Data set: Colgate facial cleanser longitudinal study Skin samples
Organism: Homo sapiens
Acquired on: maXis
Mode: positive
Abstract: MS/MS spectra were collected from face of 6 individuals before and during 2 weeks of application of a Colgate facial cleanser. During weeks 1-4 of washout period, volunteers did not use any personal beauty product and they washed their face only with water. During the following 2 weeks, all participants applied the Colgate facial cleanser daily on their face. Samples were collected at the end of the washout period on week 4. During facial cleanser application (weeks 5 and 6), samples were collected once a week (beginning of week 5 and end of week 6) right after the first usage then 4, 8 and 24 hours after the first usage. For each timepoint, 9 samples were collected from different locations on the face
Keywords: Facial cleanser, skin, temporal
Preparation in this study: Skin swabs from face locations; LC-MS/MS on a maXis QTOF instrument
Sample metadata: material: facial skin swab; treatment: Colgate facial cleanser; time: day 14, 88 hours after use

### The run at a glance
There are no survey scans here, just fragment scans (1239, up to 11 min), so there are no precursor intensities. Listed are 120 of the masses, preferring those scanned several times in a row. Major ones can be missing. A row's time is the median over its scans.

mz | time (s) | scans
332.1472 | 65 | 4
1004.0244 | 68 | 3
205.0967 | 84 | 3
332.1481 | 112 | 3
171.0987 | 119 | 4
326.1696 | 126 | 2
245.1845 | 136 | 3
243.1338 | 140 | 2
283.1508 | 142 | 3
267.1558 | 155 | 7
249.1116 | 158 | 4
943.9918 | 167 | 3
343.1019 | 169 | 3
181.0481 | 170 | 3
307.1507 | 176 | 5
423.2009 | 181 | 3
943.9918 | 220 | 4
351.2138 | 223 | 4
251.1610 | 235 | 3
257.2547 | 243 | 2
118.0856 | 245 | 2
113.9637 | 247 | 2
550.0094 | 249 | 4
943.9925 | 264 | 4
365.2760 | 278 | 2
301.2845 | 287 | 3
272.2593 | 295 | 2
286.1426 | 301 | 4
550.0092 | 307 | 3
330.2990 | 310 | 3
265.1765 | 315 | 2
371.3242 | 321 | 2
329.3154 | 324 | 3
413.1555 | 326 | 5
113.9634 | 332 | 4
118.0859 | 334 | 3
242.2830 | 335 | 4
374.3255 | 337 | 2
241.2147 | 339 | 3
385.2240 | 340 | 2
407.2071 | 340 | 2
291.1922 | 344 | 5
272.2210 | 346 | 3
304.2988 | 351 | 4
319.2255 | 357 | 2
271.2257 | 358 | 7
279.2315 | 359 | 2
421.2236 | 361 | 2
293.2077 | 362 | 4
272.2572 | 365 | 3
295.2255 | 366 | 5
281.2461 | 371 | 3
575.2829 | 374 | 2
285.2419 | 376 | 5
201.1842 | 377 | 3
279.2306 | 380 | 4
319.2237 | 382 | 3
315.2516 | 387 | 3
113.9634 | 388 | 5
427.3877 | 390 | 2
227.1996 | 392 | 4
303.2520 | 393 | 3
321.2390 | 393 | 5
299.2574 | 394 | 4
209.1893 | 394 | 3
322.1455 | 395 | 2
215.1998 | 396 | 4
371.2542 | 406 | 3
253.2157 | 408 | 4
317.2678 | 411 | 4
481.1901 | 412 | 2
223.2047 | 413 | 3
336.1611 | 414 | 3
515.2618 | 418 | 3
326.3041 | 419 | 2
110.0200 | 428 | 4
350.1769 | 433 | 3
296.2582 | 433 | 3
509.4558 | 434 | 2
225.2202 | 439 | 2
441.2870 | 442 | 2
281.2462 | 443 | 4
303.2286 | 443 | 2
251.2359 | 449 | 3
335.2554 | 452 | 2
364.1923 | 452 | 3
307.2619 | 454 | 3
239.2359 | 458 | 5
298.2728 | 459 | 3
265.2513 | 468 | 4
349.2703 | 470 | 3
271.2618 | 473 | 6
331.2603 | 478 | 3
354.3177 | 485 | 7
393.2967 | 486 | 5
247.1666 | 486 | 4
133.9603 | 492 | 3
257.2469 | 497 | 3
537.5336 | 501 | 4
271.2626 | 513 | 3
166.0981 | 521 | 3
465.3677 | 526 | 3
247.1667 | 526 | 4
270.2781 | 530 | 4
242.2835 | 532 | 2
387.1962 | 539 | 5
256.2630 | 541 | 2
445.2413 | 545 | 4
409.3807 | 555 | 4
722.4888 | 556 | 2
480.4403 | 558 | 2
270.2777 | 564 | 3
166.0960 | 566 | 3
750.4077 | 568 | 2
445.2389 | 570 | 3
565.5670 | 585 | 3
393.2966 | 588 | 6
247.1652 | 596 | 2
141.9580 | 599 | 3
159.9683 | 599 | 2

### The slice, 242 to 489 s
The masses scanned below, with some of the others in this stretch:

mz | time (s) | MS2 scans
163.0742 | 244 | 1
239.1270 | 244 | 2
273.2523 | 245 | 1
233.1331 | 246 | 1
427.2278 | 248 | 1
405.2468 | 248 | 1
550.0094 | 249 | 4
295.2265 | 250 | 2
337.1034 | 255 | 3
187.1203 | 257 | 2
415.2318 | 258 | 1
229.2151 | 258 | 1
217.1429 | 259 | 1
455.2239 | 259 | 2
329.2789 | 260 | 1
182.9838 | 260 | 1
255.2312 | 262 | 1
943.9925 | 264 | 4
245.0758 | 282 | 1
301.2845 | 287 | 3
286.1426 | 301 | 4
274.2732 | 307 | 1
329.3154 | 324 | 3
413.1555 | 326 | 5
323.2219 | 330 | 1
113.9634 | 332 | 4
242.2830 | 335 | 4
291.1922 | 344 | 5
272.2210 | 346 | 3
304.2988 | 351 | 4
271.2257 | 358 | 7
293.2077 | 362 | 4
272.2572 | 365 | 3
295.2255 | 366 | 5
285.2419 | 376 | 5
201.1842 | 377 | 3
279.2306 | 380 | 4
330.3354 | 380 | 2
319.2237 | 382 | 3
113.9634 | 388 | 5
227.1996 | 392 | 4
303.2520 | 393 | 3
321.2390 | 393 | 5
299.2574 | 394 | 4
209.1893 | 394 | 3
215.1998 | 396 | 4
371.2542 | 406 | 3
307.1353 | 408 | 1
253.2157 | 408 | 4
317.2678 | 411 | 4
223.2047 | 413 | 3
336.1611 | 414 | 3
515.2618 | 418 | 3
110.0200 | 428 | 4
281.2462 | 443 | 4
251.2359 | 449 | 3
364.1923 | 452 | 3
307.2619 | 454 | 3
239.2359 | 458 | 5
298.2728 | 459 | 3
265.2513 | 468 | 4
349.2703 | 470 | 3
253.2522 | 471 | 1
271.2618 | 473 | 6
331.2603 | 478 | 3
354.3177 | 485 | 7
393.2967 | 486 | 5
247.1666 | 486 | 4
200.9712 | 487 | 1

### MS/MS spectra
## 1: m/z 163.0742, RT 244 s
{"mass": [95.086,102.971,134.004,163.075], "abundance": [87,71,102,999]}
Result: Tentative composition C10H11O2+.

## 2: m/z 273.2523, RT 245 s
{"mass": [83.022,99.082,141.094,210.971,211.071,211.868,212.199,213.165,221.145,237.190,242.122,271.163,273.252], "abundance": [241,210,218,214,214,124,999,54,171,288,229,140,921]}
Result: Composition C15H33N2O2+; not identified further. A better scan would help confirm this.

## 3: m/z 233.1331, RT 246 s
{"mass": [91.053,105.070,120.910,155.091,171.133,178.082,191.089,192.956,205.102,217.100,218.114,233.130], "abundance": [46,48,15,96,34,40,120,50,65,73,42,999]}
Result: Composition C18H17+; not identified further. A better scan would help confirm this.

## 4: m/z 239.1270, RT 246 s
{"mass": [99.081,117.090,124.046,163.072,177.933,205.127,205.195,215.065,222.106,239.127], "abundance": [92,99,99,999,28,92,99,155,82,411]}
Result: Composition C13H19O4+; not identified further. A better scan would help confirm this. Much of the strong signal is not assigned to this ion.

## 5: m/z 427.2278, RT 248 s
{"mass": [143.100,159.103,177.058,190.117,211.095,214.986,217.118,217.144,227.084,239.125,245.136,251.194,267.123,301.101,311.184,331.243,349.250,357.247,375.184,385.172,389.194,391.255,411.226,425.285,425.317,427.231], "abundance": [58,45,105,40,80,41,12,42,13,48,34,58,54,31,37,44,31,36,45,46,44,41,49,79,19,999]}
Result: Composition C20H36NaO8+; not identified further. Another ion of the same compound would help confirm this.

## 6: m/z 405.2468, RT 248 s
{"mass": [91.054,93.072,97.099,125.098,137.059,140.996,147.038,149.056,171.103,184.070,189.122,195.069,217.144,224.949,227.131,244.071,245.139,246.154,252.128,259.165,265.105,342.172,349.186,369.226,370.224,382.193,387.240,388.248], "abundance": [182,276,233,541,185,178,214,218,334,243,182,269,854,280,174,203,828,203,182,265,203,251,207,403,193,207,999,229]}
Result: Composition C20H37O8+; not identified further. A better scan would help confirm this.

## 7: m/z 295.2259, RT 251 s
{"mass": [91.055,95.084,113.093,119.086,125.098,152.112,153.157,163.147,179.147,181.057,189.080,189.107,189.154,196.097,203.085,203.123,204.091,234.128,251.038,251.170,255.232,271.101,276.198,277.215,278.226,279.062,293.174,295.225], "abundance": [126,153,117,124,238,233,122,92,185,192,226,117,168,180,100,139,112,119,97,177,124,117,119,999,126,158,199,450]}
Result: Composition C18H31O3+; not identified further. Much of the strong signal is not assigned to this ion.

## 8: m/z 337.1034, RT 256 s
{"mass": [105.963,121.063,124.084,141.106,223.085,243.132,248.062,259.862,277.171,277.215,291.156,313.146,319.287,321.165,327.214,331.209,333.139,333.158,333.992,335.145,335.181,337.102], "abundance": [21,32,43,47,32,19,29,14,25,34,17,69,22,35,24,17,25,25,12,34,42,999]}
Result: Tentative composition C18H18NaO5+. Another ion of the same compound would help confirm this.

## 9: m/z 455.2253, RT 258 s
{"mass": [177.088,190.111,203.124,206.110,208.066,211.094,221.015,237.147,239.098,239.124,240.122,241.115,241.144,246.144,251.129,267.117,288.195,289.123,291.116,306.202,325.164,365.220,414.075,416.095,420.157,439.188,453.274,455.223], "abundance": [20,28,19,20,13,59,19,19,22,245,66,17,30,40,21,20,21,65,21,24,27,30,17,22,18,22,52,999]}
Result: Tentative composition C21H36NaO9+.
Peak formulas, by exact mass:
- 455.223 C21H36NaO9+ (precursor)
- 251.129 C14H19O4+
- 241.144 C13H21O4+
- 239.124 C11H20NaO4+
- 177.088 C9H14NaO2+

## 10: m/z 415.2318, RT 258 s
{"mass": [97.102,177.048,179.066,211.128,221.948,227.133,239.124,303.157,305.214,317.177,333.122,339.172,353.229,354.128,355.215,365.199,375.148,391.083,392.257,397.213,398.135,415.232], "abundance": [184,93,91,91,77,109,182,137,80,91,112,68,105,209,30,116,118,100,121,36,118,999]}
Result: Composition C21H35O8+; not identified further. Another ion of the same compound would help confirm this.

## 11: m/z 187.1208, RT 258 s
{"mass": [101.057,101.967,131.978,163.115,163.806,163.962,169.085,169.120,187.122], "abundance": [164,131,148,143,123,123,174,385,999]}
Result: Tentative composition C10H16N2Na+. Another ion of the same compound would help confirm this.

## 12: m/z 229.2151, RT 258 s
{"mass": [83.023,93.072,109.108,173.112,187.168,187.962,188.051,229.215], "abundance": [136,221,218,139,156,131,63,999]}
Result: Tentative composition C14H29O2+. A better scan would help confirm this.

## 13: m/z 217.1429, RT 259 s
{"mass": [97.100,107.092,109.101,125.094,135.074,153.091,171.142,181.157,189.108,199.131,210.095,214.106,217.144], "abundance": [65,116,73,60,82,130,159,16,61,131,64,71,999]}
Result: Ion C11H21O4+, likely [M+H]+ of C11H20O4; structure open.

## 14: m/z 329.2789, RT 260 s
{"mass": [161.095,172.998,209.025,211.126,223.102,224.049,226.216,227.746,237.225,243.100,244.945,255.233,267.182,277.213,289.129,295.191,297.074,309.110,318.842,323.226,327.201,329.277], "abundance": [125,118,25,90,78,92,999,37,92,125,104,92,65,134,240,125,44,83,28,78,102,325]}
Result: Tentative composition C18H37N2O3+. (p = 0.50).
Candidates for C18H37N2O3 [M]+, with the chance of each:
- 14% carboxymethyl-dimethyl-[3-(undecanoylamino)propyl]azanium, CCCCCCCCCCC(=O)NCCC[N+](C)(C)CC(=O)O
- 86% none of these
Peak formulas, by exact mass:
- 329.277 C18H37N2O3+ (precursor)
- 255.233 C16H31O2+
- 226.216 C14H28NO+
- 161.095 C11H13O+

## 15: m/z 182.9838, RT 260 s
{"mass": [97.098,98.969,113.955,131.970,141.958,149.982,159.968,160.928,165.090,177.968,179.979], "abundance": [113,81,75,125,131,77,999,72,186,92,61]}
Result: Reads as inorganic or metal-containing ion. A better scan would help confirm this. (p = 0.74)

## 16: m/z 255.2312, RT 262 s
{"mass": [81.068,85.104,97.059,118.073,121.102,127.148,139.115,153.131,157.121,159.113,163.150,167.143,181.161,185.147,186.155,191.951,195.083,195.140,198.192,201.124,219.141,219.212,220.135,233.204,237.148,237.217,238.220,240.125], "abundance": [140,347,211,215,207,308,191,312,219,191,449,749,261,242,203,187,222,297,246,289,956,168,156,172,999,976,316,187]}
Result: Tentative composition C16H31O2+. Much of the strong signal is not assigned to this ion.

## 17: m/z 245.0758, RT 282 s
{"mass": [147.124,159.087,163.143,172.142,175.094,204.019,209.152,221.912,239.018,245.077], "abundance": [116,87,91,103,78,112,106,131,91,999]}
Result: Tentative composition C12H14NaO4+. A better scan would help confirm this.

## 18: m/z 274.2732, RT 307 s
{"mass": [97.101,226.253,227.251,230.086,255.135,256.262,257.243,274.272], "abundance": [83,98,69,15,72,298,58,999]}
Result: Composition C16H36NO2+; not identified further. (p = 0.98).
Peak formulas, by exact mass:
- 274.272 C16H36NO2+ (precursor)
- 256.262 C16H34NO+
- 226.253 C15H32N+
- 97.101 C7H13+

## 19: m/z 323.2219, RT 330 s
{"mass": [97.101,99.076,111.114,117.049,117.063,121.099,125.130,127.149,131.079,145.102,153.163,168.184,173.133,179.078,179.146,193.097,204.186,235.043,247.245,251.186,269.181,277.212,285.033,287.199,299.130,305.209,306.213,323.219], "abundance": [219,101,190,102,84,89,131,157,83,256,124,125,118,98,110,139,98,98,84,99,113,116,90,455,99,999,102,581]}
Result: Composition C19H31O4+; not identified further. (p = 0.97).
Peak formulas, by exact mass:
- 323.219 C19H31O4+ (precursor)
- 305.209 C19H29O3+
- 287.199 C19H27O2+
- 173.133 C13H17+
- 153.163 C11H21+
- 145.102 C11H13+
- 127.149 C9H19+
- 97.101 C7H13+

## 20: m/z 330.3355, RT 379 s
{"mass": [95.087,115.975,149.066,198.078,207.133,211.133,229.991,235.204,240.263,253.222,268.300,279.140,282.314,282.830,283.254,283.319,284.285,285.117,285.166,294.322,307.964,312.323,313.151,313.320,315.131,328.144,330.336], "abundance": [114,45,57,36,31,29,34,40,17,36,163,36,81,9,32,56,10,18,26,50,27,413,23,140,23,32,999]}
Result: Composition C20H44NO2+; not identified further. (p = 0.94).
Peak formulas, by exact mass:
- 330.336 C20H44NO2+ (precursor)
- 312.323 C20H42NO+
- 282.314 C19H40N+
- 268.300 C18H38N+

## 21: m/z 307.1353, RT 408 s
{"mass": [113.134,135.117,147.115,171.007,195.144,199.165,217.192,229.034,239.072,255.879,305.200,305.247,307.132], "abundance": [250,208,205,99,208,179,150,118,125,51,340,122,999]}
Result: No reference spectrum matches. No formula scored well. Neutral losses: C5H8 to 239.072. Fragments with one fitting formula: 135.117 C10H15+.

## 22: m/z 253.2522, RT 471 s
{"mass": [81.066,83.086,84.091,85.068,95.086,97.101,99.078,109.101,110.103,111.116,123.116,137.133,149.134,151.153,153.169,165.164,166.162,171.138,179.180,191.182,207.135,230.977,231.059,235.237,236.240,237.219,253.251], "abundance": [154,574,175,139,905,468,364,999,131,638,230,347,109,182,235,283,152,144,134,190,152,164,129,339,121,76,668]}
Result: Composition C17H33O+; not identified further. (p = 1.00).
Candidates for C17H34O2 [M+H-H2O]+, with the chance of each:
- 18% 5-hydroxyheptadecan-2-one, CCCCCCCCCCCCC(O)CCC(C)=O
- 5% 2-hydroxyheptadecan-4-one, CCCCCCCCCCCCCC(=O)CC(C)O
- 77% none of these
Peak formulas, by exact mass:
- 253.251 C17H33O+ (precursor)
- 179.180 C13H23+
- 165.164 C12H21+
- 137.133 C10H17+
- 123.116 C9H15+
- 111.116 C8H15+
- 109.101 C8H13+
- 97.101 C7H13+
- 95.086 C7H11+
- 83.086 C6H11+

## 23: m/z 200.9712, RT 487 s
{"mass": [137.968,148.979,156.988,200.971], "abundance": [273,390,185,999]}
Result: Tentative composition C9H3ClNaO2+.

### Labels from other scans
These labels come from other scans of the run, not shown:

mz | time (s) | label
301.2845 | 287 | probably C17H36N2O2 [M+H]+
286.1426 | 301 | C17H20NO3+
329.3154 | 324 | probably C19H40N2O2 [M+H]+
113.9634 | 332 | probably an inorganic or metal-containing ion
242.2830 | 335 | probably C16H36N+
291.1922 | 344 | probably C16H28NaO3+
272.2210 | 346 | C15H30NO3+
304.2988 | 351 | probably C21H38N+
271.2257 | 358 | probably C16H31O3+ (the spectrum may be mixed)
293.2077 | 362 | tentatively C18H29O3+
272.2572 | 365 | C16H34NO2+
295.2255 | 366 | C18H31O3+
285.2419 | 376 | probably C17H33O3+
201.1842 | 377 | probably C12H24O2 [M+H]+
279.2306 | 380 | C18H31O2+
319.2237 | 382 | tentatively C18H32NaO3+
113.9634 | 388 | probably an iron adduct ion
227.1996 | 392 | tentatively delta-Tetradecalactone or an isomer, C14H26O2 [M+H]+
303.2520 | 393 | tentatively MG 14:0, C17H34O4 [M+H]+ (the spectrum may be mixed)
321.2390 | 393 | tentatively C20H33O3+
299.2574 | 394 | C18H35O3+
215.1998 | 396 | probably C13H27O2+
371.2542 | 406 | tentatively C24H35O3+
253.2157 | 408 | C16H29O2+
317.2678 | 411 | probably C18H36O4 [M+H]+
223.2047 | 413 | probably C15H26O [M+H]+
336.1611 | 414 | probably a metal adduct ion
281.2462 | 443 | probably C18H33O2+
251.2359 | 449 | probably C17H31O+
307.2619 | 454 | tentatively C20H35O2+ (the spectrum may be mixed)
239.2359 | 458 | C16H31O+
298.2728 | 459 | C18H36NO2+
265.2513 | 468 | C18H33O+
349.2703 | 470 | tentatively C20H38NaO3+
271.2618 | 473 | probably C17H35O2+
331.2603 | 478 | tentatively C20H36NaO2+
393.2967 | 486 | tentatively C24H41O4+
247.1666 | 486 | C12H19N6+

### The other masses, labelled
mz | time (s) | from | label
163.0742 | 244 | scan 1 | tentatively C10H11O2+
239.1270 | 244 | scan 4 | probably C13H19O4+ (the spectrum may be mixed)
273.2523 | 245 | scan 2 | probably C15H33N2O2+
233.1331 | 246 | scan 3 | probably C18H17+
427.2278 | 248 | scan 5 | probably C20H36NaO8+
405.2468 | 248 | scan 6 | probably C20H37O8+
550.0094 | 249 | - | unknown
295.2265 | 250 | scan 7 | probably C18H31O3+ (the spectrum may be mixed)
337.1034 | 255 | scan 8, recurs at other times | tentatively C18H18NaO5+ (perhaps background, or a peak's tail)
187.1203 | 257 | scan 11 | tentatively C10H16N2Na+
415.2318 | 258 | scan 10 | probably C21H35O8+
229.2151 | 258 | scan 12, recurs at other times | tentatively C14H29O2+ (perhaps background, or a peak's tail)
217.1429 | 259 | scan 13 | probably C11H20O4 [M+H]+
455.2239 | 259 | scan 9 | tentatively C21H36NaO9+
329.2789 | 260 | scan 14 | tentatively C18H37N2O3+
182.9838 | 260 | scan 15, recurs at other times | probably an inorganic or metal-containing ion (perhaps background, or a peak's tail)
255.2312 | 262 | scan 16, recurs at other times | tentatively C16H31O2+ (the spectrum may be mixed) (perhaps background, or a peak's tail)
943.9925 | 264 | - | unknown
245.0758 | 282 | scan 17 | tentatively C12H14NaO4+
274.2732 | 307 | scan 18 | C16H36NO2+
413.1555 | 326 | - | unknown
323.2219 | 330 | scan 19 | C19H31O4+
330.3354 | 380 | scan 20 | C20H44NO2+
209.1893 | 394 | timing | probably [M+H-H2O]+ of the molecule that gives 227.1996 (tentatively delta-Tetradecalactone or an isomer)
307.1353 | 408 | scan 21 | unknown
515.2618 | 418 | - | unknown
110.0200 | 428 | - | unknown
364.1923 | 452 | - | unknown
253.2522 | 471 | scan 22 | C17H33O+
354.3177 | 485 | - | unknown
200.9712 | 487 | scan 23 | tentatively C9H3ClNaO2+

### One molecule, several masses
- At 392 s, 2 masses probably come from one molecule, tentatively delta-Tetradecalactone or an isomer (C14H26O2): 227.1996 [M+H]+ and 209.1893 [M+H-H2O]+.